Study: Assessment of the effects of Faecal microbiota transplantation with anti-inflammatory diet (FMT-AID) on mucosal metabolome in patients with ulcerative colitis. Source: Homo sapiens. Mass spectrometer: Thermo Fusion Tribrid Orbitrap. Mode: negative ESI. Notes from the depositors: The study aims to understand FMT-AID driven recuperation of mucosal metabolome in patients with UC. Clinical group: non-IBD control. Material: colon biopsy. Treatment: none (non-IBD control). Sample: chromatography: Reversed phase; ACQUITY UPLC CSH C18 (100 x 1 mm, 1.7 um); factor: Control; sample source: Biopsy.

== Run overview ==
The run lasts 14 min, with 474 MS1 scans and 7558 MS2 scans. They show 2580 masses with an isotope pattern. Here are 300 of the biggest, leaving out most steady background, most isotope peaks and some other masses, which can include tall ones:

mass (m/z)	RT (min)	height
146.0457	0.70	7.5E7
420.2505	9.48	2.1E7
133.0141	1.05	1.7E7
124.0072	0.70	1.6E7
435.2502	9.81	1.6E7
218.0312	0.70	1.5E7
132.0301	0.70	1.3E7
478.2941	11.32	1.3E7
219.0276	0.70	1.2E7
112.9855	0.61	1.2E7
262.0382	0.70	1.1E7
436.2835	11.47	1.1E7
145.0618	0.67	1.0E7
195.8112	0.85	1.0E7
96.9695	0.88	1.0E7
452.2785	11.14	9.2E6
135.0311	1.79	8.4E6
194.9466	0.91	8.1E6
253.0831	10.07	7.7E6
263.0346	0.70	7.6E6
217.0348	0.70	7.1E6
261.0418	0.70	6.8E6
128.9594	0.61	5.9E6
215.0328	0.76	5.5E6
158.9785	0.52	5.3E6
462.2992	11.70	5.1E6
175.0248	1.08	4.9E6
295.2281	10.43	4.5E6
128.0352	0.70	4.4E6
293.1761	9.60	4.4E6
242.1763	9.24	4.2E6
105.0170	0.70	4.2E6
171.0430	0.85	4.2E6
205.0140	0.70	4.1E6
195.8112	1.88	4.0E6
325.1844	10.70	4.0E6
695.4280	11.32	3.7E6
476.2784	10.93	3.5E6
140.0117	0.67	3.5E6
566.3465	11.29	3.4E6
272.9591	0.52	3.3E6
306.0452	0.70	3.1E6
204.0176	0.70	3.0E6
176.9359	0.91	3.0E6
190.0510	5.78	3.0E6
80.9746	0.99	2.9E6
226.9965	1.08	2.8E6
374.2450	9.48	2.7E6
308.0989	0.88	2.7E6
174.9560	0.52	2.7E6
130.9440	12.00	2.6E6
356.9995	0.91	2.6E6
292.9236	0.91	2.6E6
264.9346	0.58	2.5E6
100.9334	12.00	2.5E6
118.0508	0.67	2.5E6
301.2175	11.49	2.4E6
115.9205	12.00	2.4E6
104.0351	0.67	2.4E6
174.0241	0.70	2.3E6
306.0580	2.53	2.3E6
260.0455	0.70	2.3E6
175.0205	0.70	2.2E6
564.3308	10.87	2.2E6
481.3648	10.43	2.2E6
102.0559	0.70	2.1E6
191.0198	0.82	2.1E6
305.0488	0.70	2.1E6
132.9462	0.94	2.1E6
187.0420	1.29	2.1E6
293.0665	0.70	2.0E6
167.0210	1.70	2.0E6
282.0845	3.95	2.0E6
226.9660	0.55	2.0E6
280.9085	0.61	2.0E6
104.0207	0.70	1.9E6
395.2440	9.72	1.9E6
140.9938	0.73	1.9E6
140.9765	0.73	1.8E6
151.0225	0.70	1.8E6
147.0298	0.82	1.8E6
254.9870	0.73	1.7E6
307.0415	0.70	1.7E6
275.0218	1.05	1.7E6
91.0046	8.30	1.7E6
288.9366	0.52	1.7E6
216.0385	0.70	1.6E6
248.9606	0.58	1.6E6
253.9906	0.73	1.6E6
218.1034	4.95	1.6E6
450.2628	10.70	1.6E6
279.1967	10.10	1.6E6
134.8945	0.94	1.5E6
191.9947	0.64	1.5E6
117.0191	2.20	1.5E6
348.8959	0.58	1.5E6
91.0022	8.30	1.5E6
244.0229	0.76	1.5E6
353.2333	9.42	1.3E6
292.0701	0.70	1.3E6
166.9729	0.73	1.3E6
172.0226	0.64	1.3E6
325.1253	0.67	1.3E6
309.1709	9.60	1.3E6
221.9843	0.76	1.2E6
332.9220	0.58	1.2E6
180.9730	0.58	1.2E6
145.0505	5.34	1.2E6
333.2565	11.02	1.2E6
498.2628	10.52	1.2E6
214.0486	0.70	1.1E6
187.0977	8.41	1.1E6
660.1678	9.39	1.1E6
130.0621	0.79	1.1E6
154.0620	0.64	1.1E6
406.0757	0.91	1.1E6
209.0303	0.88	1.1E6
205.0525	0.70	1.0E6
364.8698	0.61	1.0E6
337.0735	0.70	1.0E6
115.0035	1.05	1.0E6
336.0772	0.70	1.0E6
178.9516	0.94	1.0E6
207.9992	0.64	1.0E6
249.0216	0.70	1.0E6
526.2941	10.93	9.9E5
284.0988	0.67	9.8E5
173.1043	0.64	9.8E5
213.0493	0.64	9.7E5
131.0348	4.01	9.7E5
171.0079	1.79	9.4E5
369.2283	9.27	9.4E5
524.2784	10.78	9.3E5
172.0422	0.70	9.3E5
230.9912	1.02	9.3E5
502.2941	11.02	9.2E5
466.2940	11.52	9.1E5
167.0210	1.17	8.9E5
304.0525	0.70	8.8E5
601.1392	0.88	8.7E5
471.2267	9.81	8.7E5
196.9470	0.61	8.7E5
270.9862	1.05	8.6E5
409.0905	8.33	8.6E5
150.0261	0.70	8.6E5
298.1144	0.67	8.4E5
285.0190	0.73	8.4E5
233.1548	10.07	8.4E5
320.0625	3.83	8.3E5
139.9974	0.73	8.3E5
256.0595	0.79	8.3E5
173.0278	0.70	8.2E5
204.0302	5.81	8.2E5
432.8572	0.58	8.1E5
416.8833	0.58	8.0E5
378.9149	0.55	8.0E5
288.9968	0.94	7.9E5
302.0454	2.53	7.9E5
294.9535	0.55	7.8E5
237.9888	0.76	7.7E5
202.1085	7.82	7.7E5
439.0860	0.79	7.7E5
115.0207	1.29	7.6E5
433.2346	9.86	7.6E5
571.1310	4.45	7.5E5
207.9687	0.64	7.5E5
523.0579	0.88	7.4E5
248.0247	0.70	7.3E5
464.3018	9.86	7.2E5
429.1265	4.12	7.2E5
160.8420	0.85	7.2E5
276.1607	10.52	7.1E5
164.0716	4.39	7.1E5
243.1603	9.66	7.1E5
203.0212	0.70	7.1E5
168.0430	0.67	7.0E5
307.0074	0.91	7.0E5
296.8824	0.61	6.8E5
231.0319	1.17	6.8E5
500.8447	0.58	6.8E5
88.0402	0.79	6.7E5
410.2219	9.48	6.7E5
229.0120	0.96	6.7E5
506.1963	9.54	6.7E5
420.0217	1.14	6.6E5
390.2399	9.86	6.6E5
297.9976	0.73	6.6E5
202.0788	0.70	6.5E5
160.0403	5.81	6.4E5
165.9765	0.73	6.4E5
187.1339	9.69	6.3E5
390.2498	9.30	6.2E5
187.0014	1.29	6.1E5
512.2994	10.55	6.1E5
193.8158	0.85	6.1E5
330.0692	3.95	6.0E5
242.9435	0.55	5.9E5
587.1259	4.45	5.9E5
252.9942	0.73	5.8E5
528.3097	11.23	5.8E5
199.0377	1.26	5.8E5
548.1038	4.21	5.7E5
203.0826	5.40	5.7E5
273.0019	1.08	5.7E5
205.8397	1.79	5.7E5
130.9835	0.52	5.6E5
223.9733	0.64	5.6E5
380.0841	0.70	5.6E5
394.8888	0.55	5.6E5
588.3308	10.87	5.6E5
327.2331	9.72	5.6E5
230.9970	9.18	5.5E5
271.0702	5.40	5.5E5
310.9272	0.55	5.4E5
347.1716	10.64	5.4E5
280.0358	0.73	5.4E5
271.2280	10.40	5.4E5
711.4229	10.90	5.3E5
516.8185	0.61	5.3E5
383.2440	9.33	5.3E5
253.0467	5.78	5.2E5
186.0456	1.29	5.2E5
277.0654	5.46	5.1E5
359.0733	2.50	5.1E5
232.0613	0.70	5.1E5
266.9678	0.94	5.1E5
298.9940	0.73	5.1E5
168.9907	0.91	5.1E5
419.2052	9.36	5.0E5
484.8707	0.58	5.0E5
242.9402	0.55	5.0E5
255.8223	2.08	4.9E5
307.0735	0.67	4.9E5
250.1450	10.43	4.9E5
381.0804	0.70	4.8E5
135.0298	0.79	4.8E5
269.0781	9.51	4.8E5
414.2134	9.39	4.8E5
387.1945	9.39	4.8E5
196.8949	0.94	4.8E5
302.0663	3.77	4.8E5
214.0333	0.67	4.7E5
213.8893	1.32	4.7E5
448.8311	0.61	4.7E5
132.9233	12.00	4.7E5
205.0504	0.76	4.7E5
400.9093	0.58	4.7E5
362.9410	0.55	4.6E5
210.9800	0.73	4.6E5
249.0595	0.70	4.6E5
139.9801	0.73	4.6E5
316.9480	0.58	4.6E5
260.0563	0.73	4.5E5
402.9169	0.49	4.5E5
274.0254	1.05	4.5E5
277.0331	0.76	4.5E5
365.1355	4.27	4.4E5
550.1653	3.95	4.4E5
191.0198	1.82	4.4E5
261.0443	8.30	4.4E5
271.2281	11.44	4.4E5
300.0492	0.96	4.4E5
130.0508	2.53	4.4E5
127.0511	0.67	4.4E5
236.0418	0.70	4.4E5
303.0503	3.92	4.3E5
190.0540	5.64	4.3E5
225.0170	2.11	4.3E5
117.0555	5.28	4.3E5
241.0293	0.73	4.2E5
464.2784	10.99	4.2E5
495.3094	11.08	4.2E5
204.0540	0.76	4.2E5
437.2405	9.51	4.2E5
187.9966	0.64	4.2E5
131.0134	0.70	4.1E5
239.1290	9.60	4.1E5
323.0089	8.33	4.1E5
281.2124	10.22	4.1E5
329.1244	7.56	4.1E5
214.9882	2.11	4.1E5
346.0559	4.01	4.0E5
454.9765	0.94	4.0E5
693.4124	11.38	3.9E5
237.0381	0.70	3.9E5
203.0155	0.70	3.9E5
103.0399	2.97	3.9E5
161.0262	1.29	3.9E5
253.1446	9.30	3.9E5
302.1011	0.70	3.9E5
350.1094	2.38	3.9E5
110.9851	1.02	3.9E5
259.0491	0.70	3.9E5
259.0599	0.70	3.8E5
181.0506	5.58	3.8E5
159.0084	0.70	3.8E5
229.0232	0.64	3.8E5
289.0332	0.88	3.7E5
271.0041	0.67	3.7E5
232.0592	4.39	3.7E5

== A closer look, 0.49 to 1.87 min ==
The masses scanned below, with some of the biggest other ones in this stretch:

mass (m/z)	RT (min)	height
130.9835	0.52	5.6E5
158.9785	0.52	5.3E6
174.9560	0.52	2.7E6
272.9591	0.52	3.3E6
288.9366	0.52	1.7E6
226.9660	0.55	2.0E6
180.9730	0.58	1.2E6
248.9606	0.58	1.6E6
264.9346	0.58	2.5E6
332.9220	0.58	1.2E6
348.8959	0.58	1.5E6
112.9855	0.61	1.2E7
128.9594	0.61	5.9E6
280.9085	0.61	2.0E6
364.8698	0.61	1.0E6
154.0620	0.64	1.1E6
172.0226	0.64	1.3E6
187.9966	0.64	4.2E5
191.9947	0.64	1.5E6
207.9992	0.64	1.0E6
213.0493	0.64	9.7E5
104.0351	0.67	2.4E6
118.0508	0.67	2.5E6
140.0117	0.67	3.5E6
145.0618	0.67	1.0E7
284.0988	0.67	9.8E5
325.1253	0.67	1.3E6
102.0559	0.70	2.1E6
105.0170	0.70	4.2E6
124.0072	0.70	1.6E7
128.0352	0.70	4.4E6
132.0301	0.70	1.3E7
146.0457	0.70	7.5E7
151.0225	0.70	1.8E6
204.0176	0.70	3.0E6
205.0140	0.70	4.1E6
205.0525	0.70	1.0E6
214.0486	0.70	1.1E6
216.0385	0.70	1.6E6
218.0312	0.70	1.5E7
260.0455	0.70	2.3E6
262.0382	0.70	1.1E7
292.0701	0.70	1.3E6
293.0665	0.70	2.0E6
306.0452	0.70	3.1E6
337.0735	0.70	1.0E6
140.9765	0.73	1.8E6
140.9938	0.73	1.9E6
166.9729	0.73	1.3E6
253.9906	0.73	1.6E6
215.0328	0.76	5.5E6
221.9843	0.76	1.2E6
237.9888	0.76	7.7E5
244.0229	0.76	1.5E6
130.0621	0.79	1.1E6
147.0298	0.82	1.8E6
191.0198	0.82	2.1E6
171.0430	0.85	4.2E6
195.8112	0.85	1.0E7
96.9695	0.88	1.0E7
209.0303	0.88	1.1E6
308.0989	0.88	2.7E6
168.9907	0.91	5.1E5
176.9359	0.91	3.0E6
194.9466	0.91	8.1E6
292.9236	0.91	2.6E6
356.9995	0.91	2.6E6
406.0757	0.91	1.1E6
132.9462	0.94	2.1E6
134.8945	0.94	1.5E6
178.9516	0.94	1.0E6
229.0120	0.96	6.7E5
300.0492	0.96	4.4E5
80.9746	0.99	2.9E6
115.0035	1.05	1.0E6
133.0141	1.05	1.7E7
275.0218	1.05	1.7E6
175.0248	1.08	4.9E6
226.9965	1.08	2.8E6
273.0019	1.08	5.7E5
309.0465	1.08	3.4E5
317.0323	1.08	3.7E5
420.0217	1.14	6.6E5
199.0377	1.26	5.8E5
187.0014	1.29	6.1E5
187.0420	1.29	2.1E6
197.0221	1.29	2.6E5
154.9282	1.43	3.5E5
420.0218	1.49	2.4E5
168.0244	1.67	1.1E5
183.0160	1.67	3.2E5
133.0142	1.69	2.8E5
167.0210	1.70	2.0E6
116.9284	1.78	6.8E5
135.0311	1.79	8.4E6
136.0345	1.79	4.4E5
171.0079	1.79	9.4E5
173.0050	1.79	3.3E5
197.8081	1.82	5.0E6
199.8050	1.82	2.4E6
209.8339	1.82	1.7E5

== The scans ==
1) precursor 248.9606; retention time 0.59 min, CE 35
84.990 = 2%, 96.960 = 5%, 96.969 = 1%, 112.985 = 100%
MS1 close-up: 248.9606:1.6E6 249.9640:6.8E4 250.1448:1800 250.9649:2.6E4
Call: Reads as inorganic or metal-containing ion. Estimated probability 0.65.

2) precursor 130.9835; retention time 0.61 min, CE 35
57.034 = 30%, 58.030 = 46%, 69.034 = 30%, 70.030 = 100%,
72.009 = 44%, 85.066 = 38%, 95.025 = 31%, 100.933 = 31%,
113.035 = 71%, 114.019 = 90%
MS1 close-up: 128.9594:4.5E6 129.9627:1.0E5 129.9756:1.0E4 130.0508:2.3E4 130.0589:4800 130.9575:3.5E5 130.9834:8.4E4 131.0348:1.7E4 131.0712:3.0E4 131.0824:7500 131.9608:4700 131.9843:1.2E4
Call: No formula scored well. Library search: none. The spectrum may be mixed.

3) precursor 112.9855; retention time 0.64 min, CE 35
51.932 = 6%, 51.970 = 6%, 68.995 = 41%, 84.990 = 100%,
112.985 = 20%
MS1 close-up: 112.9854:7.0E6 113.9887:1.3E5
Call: Best ion formula, uncertain: C2F3O2-. Estimated probability 0.54.
Chance of each structure for C2HF3O2 [M-H]-: Trifluoroacetic acid, O=C(O)C(F)(F)F 34% | none of these 66%
Peak assignments: 68.995: CF3- | 84.990: CF3O- | 112.985: precursor

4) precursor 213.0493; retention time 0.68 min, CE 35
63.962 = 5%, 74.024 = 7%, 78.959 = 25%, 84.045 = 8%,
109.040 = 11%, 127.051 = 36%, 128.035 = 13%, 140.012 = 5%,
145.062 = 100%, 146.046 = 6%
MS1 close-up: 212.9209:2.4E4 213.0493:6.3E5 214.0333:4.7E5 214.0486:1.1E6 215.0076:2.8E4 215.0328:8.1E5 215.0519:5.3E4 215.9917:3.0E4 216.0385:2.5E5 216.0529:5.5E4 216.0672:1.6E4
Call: [M-H+HCOONa]- of C5H10N2O3, probably Glutamine, NC(=O)CCC(N)C(=O)O. Estimated probability 0.80. Likely class: Carboxylic acids and derivatives. This ion alone may not settle the call.
Peak assignments: 74.024: C2H4NO2- glycinate | 84.045: C4H6NO- | 109.040: C5H5N2O- | 127.051: C5H7N2O2- (*C(=O)C(N)CCC(N)=O) | 128.035: C5H6NO3- | 145.062: C5H9N2O3- | 146.046: C5H8NO4-

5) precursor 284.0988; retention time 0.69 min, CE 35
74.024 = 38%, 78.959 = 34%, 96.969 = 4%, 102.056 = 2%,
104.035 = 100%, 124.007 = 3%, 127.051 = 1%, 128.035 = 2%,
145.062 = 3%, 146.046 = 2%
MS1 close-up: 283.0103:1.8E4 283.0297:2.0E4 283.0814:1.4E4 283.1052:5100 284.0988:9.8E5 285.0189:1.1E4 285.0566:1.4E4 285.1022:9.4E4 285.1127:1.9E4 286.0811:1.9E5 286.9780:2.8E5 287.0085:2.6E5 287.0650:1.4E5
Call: Best ion formula, uncertain: C9H18NO9-. Estimated probability 0.60.
Chance of each structure for C9H19NO9 [M-H]-: NC(CO)C(=O)OC(O)C(O)C(O)C(O)C(O)CO (in silico) 15% | none of these 85%
Peak assignments: 74.024: C2H4NO2- | 104.035: C3H6NO3-

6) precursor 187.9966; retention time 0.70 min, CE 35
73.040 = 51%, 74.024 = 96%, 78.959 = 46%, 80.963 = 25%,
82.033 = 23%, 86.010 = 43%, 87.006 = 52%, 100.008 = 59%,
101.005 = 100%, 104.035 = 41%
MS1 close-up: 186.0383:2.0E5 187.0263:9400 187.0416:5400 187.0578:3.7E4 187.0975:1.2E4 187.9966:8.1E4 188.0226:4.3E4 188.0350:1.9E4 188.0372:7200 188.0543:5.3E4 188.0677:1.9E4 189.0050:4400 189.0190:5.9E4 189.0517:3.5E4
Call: No formula scored well. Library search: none. The spectrum may be mixed.

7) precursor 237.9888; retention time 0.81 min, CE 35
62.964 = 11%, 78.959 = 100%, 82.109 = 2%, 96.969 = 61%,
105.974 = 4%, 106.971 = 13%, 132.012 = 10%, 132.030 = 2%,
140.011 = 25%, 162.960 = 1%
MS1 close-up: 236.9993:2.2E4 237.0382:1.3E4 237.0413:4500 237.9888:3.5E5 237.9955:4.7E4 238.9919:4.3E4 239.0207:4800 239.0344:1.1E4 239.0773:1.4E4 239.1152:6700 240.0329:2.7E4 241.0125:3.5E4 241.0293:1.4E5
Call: Reads as inorganic or metal-containing ion. Estimated probability 0.80.

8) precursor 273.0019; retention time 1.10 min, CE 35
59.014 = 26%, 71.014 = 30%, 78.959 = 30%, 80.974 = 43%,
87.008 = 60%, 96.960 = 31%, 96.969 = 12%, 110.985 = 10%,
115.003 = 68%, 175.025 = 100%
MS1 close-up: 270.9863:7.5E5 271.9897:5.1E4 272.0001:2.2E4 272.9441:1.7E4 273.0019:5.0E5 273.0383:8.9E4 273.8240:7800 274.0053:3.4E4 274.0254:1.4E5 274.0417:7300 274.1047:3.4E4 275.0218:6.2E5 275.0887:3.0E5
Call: Best ion formula, uncertain: C6H10O10P-. Estimated probability 0.70.
Peak assignments: 59.014: C2H3O2- | 71.014: C3H3O2- | 78.959: O3P- | 80.974: H2O3P- | 87.008: C3H3O3- | 96.969: H2O4P- | 110.985: CH4O4P- | 115.003: C4H3O4- | 175.025: C6H7O6-

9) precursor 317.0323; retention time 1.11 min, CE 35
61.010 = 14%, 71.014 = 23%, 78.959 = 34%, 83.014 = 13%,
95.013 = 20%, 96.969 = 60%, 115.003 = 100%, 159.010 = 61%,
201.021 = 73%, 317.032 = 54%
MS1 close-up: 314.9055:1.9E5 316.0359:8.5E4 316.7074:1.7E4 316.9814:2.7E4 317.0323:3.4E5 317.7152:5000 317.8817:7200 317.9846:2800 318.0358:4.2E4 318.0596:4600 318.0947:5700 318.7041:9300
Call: Tentative formulas, best first: C11H8F3N4O2S- 0.08. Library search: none.

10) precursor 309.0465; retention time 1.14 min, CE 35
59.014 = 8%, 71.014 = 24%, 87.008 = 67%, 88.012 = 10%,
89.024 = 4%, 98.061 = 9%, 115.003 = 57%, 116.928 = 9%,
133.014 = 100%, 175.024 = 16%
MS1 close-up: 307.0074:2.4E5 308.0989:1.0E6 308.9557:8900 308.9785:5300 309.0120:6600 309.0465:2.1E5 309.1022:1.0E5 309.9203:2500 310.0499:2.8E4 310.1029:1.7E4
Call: Likely formula C10H14O11 ([M-H]-, ion C10H13O11-). Estimated probability 0.79.
Chance of each structure for C10H14O11 [M-H]-: O=C(CC(O)C(=O)O)OC1OC(C(=O)O)C(O)C(O)C1O (in silico) 7% | O=C(O)CC(O)C(=O)OC1OC(C(=O)O)C(O)C(O)C1O (in silico) 3% | none of these 90%
Peak assignments: 59.014: C2H3O2- | 71.014: C3H3O2- | 87.008: C3H3O3- | 115.003: C4H3O4- | 133.014: C4H5O5- | 175.024: C6H7O6-

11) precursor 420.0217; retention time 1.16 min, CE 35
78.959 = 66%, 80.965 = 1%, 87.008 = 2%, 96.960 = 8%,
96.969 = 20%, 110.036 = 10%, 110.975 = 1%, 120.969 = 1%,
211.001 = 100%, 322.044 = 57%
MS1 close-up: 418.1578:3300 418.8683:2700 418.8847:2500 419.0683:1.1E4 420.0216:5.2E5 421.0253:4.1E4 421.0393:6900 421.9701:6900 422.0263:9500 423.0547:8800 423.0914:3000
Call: Level 4: C9H17N3O12P2 | [M-H]-.
Peak assignments: 78.959: O3P- | 96.969: H2O4P- | 110.036: C4H4N3O- | 211.001: C5H8O7P- | 322.044: C9H13N3O8P-

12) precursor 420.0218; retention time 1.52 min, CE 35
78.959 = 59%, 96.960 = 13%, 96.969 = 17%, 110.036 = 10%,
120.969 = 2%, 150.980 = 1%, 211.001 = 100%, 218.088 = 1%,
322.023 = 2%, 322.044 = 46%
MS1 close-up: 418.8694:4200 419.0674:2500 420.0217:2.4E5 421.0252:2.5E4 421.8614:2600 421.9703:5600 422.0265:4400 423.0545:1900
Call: Losses from the precursor: H3PO4 to 322.044. No formula scored well. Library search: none.

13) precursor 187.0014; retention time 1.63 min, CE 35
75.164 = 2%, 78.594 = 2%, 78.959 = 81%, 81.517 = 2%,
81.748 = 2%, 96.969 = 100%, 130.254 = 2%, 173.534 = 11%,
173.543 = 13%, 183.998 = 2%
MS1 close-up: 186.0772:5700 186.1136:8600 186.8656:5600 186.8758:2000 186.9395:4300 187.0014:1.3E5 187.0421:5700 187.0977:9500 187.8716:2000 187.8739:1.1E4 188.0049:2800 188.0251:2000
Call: Likely formula C3H9O7P ([M-H]-, ion C3H8O7P-). Estimated probability 0.93.
Chance of each structure: [(2R)-2,3,3-trihydroxypropyl] dihydrogen phosphate, O=P(O)(O)OCC(O)C(O)O as [M-H]- 37% | [(2R)-2-hydroperoxy-3-hydroxypropyl] dihydrogen phosphate, O=P(O)(O)OCC(CO)OO as [M-H]- 13% | 2-Hydroxyethyl phosphate, O=P(O)(O)OCCO as [M+HCOO]- 10% | none of these 40%
Peak assignments: 78.959: O3P- | 96.969: H2O4P-

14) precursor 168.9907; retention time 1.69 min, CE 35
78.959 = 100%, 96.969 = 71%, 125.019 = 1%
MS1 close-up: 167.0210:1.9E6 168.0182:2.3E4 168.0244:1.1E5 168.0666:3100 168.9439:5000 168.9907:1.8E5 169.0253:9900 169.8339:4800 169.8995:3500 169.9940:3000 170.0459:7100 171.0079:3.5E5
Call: Likely formula C3H7O6P ([M-H]-, ion C3H6O6P-). Estimated probability 0.97.
Chance of each structure for C3H7O6P [M-H]-: Glyceraldehyde 3-phosphate, O=CC(O)COP(=O)(O)O 41% | Dihydroxyacetone phosphate, O=C(CO)COP(=O)(O)O 19% | 2-phosphonooxypropanoic acid, CC(OP(=O)(O)O)C(=O)O 10% | none of these 30%
Peak assignments: 78.959: O3P- | 96.969: H2O4P-

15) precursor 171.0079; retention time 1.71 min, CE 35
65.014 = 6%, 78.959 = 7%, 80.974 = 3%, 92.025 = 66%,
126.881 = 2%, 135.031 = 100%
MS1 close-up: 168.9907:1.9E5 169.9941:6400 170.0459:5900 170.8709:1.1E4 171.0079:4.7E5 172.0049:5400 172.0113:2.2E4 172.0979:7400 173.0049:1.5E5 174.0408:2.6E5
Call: Ion formula C5H4ClN4O-; adduct and structure open. Estimated probability 1.00.
Peak assignments: 65.014: C3HN2- | 92.025: C4H2N3- | 135.031: C5H3N4O-

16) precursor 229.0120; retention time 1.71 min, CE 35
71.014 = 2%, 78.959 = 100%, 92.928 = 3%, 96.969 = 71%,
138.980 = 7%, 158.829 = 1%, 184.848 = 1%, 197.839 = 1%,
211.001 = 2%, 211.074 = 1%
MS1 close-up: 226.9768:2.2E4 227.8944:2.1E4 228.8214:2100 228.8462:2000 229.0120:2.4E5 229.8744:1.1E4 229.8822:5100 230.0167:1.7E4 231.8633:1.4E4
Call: Tentatively Ribose-5-phosphate, O=CC(O)C(O)C(O)COP(=O)(O)O (C5H11O8P, [M-H]-). Estimated probability 0.59.
Chance of each structure for C5H11O8P [M-H]-: Ribose-5-phosphate, O=CC(O)C(O)C(O)COP(=O)(O)O 59% | Ribose 5-phosphate, O=P(O)(O)OCC1OC(O)C(O)C1O 8% | none of these 33%
Peak assignments: 78.959: O3P- | 96.969: H2O4P- | 138.980: C2H4O5P-

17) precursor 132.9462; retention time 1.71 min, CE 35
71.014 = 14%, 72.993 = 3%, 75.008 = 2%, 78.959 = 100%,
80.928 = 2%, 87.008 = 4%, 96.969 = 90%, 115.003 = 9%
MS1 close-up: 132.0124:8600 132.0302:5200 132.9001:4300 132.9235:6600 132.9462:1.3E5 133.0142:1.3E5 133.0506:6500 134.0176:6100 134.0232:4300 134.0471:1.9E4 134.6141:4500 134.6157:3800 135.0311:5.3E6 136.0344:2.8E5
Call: Reads as inorganic or metal-containing ion. A better scan would help confirm this. Estimated probability 0.78. The spectrum may be mixed.

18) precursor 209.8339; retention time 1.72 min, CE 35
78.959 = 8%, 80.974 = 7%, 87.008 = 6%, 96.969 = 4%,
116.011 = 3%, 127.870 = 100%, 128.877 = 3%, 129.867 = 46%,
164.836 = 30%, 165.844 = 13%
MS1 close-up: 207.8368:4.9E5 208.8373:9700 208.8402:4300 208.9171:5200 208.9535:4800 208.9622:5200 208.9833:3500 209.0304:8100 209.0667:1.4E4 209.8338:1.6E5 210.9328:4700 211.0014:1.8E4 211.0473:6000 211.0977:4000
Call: Reads as inorganic or metal-containing ion. Estimated probability 0.80.

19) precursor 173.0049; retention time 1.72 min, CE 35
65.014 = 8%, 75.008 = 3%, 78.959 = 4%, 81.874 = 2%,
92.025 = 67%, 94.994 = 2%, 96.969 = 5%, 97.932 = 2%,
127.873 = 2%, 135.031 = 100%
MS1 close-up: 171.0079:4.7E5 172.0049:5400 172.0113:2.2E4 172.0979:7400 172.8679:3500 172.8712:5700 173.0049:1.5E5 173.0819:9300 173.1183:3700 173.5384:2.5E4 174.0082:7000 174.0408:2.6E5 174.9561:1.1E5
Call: Likely formula C5H5ClN4O ([M-H]-, ion C5H4ClN4O-). What was isolated is the M+2 isotope of that ion. Estimated probability 0.82.

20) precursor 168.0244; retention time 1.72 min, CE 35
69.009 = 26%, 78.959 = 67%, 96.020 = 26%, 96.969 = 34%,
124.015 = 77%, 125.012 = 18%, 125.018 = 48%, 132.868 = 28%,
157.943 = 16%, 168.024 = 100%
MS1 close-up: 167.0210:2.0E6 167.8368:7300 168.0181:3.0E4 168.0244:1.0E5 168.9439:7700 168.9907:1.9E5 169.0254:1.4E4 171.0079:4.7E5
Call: Ion formula C5H3N4O3-; adduct and structure open. What was isolated is the M+1 isotope of that ion.

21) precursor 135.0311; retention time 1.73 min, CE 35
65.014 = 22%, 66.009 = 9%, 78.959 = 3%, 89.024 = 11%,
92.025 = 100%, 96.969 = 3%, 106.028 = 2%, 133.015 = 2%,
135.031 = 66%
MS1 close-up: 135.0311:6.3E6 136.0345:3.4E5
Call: C5H4N4O, seen as [M-H]-. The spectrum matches Hypoxanthine, O=c1nc[nH]c2nc[nH]c12 (MSI level 2).
Peak assignments: 65.014: C3HN2- | 92.025: C4H2N3- | 135.031: precursor

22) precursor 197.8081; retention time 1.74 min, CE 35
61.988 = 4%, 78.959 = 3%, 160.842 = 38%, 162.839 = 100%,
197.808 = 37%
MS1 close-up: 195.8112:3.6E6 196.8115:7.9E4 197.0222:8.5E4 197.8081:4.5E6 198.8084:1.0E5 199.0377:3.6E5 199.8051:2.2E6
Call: Reads as inorganic or metal-containing ion. A better scan would help confirm this. Estimated probability 0.77.

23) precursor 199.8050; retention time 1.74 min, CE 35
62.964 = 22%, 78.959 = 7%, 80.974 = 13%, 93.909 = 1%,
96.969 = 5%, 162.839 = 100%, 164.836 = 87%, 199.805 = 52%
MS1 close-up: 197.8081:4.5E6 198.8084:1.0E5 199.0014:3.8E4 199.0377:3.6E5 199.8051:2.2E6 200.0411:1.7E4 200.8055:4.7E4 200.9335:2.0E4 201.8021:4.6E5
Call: Reads as inorganic or metal-containing ion. Estimated probability 0.80.

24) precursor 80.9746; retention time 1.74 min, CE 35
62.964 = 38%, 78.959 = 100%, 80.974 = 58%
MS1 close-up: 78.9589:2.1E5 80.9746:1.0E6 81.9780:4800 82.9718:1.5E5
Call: Ion formula H2O3P-; adduct and structure open. May be an in-source fragment.

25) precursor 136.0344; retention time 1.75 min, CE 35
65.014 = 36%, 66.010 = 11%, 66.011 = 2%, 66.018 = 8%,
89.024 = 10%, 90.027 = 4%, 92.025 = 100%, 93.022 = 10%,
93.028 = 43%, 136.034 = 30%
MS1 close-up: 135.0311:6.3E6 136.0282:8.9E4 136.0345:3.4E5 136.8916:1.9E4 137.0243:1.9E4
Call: Ion formula C5H3N4O-; adduct and structure open. What was isolated is the M+1 isotope of that ion. Estimated probability 0.98.

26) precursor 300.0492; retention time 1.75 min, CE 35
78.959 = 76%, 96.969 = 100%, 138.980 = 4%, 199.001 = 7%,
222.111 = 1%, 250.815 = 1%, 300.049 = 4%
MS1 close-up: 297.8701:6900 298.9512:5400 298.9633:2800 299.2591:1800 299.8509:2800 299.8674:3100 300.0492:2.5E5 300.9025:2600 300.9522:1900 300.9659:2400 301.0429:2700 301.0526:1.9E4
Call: Tentatively N-Acetyl-D-Glucosamine 6-Phosphate, CC(=O)NC1C(O)OC(COP(=O)(O)O)C(O)C1O (C8H16NO9P, [M-H]-). Estimated probability 0.61.
Chance of each structure for C8H16NO9P [M-H]-: N-Acetyl-D-Glucosamine 6-Phosphate, CC(=O)NC1C(O)OC(COP(=O)(O)O)C(O)C1O 61% | CC(=O)NC(C=O)C(O)C(O)C(O)COP(=O)(O)O 7% | none of these 32%
Peak assignments: 78.959: O3P- | 96.969: H2O4P- | 199.001: C4H8O7P- | 300.049: precursor

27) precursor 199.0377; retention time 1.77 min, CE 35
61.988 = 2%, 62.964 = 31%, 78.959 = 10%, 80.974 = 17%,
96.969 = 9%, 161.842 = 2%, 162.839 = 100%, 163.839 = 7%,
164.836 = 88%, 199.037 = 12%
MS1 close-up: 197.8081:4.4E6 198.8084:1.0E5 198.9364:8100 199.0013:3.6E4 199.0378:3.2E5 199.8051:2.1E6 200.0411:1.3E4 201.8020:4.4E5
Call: Likely formula C5H13O6P ([M-H]-, ion C5H12O6P-). Much of the strong signal is not assigned to this ion.

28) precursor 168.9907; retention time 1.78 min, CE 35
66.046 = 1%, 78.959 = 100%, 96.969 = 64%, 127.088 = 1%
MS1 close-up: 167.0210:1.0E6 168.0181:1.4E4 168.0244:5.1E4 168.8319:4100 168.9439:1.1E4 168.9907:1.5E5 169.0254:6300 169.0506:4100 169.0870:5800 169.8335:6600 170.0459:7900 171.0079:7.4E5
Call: Tentatively Glyceraldehyde 3-phosphate, O=CC(O)COP(=O)(O)O (C3H7O6P, [M-H]-). Estimated probability 0.61.
Chance of each structure for C3H7O6P [M-H]-: Glyceraldehyde 3-phosphate, O=CC(O)COP(=O)(O)O 61% | none of these 39%
Peak assignments: 78.959: O3P- | 96.969: H2O4P-

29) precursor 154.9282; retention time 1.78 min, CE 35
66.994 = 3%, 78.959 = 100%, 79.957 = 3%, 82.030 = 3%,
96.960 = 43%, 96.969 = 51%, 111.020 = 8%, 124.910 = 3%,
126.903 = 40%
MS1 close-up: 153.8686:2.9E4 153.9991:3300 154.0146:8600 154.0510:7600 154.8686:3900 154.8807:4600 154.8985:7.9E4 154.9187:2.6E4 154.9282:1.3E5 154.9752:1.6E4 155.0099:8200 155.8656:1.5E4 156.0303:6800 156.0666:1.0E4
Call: Reads as inorganic or metal-containing ion. Estimated probability 0.80. The spectrum may be mixed.

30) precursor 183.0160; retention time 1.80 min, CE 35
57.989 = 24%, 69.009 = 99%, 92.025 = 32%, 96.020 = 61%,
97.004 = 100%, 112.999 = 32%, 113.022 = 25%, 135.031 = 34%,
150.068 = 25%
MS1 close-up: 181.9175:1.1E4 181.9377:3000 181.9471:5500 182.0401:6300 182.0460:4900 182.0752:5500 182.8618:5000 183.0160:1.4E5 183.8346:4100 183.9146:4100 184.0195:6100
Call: Tentatively 5-Hydroxyisourate, O=C1N=C(O)C2(O)NC(O)=NC2=N1 (C5H4N4O4, [M-H]-). Estimated probability 0.68.
Chance of each structure for C5H4N4O4 [M-H]-: 5-Hydroxyisourate, O=C1N=C(O)C2(O)NC(O)=NC2=N1 68% | 7-hydroxy-3,9-dihydropurine-2,6,8-trione, O=c1[nH]c(=O)c2c([nH]1)[nH]c(=O)n2O 5% | 1,3,6,8-Tetraazaspiro[4.4]nonane-2,4,7,9-tetrone, O=C1NC(=O)C2(N1)NC(=O)NC2=O 4% | none of these 23%
Peak assignments: 69.009: C2HN2O- | 92.025: C4H2N3- | 96.020: C3H2N3O- | 97.004: C3HN2O2- | 112.999: C3HN2O3- | 113.022: C3H3N3O2-•

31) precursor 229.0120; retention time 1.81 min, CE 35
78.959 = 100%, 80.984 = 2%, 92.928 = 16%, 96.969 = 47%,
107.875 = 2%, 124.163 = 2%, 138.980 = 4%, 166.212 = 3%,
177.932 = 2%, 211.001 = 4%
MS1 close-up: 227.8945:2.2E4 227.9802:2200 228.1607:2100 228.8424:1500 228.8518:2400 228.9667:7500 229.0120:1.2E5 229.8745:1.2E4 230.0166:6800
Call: Tentatively Ribose-5-phosphate, O=CC(O)C(O)C(O)COP(=O)(O)O (C5H11O8P, [M-H]-). Estimated probability 0.58.
Chance of each structure for C5H11O8P [M-H]-: Ribose-5-phosphate, O=CC(O)C(O)C(O)COP(=O)(O)O 58% | Ribose 5-phosphate, O=P(O)(O)OCC1OC(O)C(O)C1O 8% | none of these 34%
Peak assignments: 78.959: O3P- | 96.969: H2O4P- | 138.980: C2H4O5P- | 211.001: C5H8O7P-

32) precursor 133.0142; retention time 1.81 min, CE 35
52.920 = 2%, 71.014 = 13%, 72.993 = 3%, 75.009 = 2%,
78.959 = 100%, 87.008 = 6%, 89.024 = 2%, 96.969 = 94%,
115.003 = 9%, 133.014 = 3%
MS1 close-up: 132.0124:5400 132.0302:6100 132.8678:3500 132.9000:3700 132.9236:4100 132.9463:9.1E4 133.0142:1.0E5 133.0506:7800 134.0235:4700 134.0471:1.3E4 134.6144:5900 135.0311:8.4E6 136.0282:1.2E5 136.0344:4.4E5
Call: Ion formula C4H5O5-; adduct and structure open. Much of the strong signal is not assigned to this ion. The spectrum may be mixed.

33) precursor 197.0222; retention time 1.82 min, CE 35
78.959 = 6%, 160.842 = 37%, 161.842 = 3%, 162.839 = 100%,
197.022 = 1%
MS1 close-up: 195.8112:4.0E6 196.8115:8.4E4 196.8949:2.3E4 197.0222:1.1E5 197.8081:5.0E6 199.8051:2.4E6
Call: Reads as inorganic or metal-containing ion. Estimated probability 0.80. The spectrum may be mixed.

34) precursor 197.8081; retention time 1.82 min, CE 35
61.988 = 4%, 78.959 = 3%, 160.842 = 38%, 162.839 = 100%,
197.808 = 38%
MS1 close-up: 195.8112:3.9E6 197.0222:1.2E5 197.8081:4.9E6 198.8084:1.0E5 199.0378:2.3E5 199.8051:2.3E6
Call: Reads as inorganic or metal-containing ion. A better scan would help confirm this. Estimated probability 0.78.

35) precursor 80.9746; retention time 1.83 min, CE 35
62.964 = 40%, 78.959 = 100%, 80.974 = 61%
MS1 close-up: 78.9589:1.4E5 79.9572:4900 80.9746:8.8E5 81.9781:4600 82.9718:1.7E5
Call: Ion formula H2O3P-; adduct and structure open. May be an in-source fragment.

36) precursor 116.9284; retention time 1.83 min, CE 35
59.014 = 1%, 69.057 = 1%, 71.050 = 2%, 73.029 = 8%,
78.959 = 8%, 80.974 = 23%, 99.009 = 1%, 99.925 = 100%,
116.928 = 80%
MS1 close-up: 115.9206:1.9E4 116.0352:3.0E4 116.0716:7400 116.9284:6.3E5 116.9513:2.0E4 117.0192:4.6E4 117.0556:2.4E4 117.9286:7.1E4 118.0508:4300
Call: Reads as inorganic or metal-containing ion. Estimated probability 0.80.

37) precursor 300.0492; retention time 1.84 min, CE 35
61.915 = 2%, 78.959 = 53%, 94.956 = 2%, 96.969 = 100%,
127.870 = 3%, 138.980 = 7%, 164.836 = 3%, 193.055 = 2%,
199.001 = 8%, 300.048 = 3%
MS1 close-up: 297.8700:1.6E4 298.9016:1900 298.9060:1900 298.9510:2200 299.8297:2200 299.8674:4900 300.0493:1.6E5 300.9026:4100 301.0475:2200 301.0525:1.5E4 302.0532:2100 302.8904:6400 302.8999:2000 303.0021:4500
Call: Tentatively N-Acetyl-D-Glucosamine 6-Phosphate, CC(=O)NC1C(O)OC(COP(=O)(O)O)C(O)C1O (C8H16NO9P, [M-H]-). Estimated probability 0.60.
Chance of each structure for C8H16NO9P [M-H]-: N-Acetyl-D-Glucosamine 6-Phosphate, CC(=O)NC1C(O)OC(COP(=O)(O)O)C(O)C1O 60% | CC(=O)NC(C=O)C(O)C(O)C(O)COP(=O)(O)O 7% | none of these 33%
Peak assignments: 78.959: O3P- | 96.969: H2O4P- | 138.980: C2H4O5P- | 199.001: C4H8O7P- | 300.048: precursor

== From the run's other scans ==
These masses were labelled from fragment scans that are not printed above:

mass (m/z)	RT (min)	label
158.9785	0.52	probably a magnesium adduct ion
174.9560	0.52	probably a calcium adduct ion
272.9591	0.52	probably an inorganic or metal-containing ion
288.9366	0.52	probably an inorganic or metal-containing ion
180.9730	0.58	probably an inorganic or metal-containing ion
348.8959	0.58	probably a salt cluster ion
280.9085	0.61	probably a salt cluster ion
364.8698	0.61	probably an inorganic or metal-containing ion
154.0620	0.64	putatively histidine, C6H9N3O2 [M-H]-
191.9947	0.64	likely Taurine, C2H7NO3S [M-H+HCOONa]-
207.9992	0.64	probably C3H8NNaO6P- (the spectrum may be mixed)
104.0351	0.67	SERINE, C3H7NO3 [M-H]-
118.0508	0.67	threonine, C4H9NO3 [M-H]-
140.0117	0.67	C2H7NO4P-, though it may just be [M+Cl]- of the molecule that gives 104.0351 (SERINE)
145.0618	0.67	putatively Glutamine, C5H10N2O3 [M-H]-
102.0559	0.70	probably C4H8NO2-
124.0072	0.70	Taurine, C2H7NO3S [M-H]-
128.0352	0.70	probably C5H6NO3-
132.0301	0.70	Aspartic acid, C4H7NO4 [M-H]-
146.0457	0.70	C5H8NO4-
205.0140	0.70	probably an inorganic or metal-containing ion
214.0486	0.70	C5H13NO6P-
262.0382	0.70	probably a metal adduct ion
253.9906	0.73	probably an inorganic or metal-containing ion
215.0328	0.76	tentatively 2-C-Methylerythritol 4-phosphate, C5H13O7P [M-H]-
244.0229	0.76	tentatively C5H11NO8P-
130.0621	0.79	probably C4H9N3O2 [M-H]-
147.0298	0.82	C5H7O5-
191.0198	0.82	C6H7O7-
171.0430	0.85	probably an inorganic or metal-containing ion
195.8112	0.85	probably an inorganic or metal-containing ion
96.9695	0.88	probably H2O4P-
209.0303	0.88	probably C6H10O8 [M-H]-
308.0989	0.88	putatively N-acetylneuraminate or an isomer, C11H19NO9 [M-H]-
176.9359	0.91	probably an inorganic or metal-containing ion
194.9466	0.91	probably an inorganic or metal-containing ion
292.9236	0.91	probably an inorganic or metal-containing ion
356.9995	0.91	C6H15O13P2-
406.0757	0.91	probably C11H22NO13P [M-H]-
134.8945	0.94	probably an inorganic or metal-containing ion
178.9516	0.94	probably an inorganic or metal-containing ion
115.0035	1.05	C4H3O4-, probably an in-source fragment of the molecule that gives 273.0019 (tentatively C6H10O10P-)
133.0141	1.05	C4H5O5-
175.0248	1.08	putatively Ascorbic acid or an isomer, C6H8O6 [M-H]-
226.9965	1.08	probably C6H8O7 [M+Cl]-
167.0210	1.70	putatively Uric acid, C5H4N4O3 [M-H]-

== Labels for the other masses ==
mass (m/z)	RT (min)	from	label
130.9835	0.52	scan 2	unknown
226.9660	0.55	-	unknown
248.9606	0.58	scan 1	probably an inorganic or metal-containing ion
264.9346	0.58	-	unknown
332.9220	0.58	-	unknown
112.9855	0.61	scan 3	tentatively C2F3O2-
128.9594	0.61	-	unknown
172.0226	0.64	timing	probably [M-H+HCOONa]- of the molecule that gives 104.0351 (SERINE)
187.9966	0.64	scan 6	unknown
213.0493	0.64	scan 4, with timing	probably [M-H+HCOONa]- of the molecule that gives 145.0618 (putatively Glutamine)
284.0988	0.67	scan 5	tentatively C9H18NO9-
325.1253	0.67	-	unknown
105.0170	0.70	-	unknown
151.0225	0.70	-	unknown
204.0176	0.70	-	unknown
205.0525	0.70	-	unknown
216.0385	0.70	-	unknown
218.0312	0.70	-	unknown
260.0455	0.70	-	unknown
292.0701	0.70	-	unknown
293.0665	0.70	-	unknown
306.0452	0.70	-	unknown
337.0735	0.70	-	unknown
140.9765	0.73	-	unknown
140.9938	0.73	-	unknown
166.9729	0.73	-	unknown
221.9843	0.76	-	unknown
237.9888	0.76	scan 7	probably an inorganic or metal-containing ion
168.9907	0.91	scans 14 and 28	tentatively Glyceraldehyde 3-phosphate, C3H7O6P [M-H]-
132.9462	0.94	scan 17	probably an inorganic or metal-containing ion
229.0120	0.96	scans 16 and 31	tentatively Ribose-5-phosphate, C5H11O8P [M-H]-
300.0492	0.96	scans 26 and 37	tentatively N-Acetyl-D-Glucosamine 6-Phosphate, C8H16NO9P [M-H]-
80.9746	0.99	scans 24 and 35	probably H2O3P-
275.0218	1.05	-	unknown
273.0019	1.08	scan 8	tentatively C6H10O10P-
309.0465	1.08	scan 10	probably C10H14O11 [M-H]-
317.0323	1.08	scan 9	unknown
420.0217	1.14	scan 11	probably C9H17N3O12P2 [M-H]-
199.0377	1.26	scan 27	probably C5H13O6P [M-H]- (the spectrum may be mixed)
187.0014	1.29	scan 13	probably C3H9O7P [M-H]-
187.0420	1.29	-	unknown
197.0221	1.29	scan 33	probably an inorganic or metal-containing ion
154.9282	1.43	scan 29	probably an inorganic or metal-containing ion
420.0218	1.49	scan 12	unknown
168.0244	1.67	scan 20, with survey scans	probably an isotope peak of 167.0210
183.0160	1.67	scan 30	tentatively 5-Hydroxyisourate, C5H4N4O4 [M-H]-
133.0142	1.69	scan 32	probably C4H5O5- (the spectrum may be mixed)
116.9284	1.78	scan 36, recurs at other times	probably an inorganic or metal-containing ion (perhaps background, or a peak's tail)
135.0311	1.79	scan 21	putatively Hypoxanthine, C5H4N4O [M-H]-
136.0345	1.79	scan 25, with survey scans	probably an isotope peak of 135.0311
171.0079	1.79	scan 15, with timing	probably [M+Cl]- of the molecule that gives 135.0311 (putatively Hypoxanthine)
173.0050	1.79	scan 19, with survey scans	probably an isotope peak of 171.0079
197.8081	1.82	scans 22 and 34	probably an inorganic or metal-containing ion
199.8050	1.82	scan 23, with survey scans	probably an isotope peak of 197.8081
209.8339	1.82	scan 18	probably an inorganic or metal-containing ion

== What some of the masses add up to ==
- At 0.67 min, 2 masses probably come from one molecule, putatively Glutamine (C5H10N2O3): 145.0618 [M-H]- and 213.0493 [M-H+HCOONa]-.
- At 0.67 min, 2 masses probably come from one molecule, SERINE (C3H7NO3): 104.0351 [M-H]- and 172.0226 [M-H+HCOONa]-.
- At 1.79 min, 2 masses probably come from one molecule, putatively Hypoxanthine (C5H4N4O): 135.0311 [M-H]- and 171.0079 [M+Cl]-.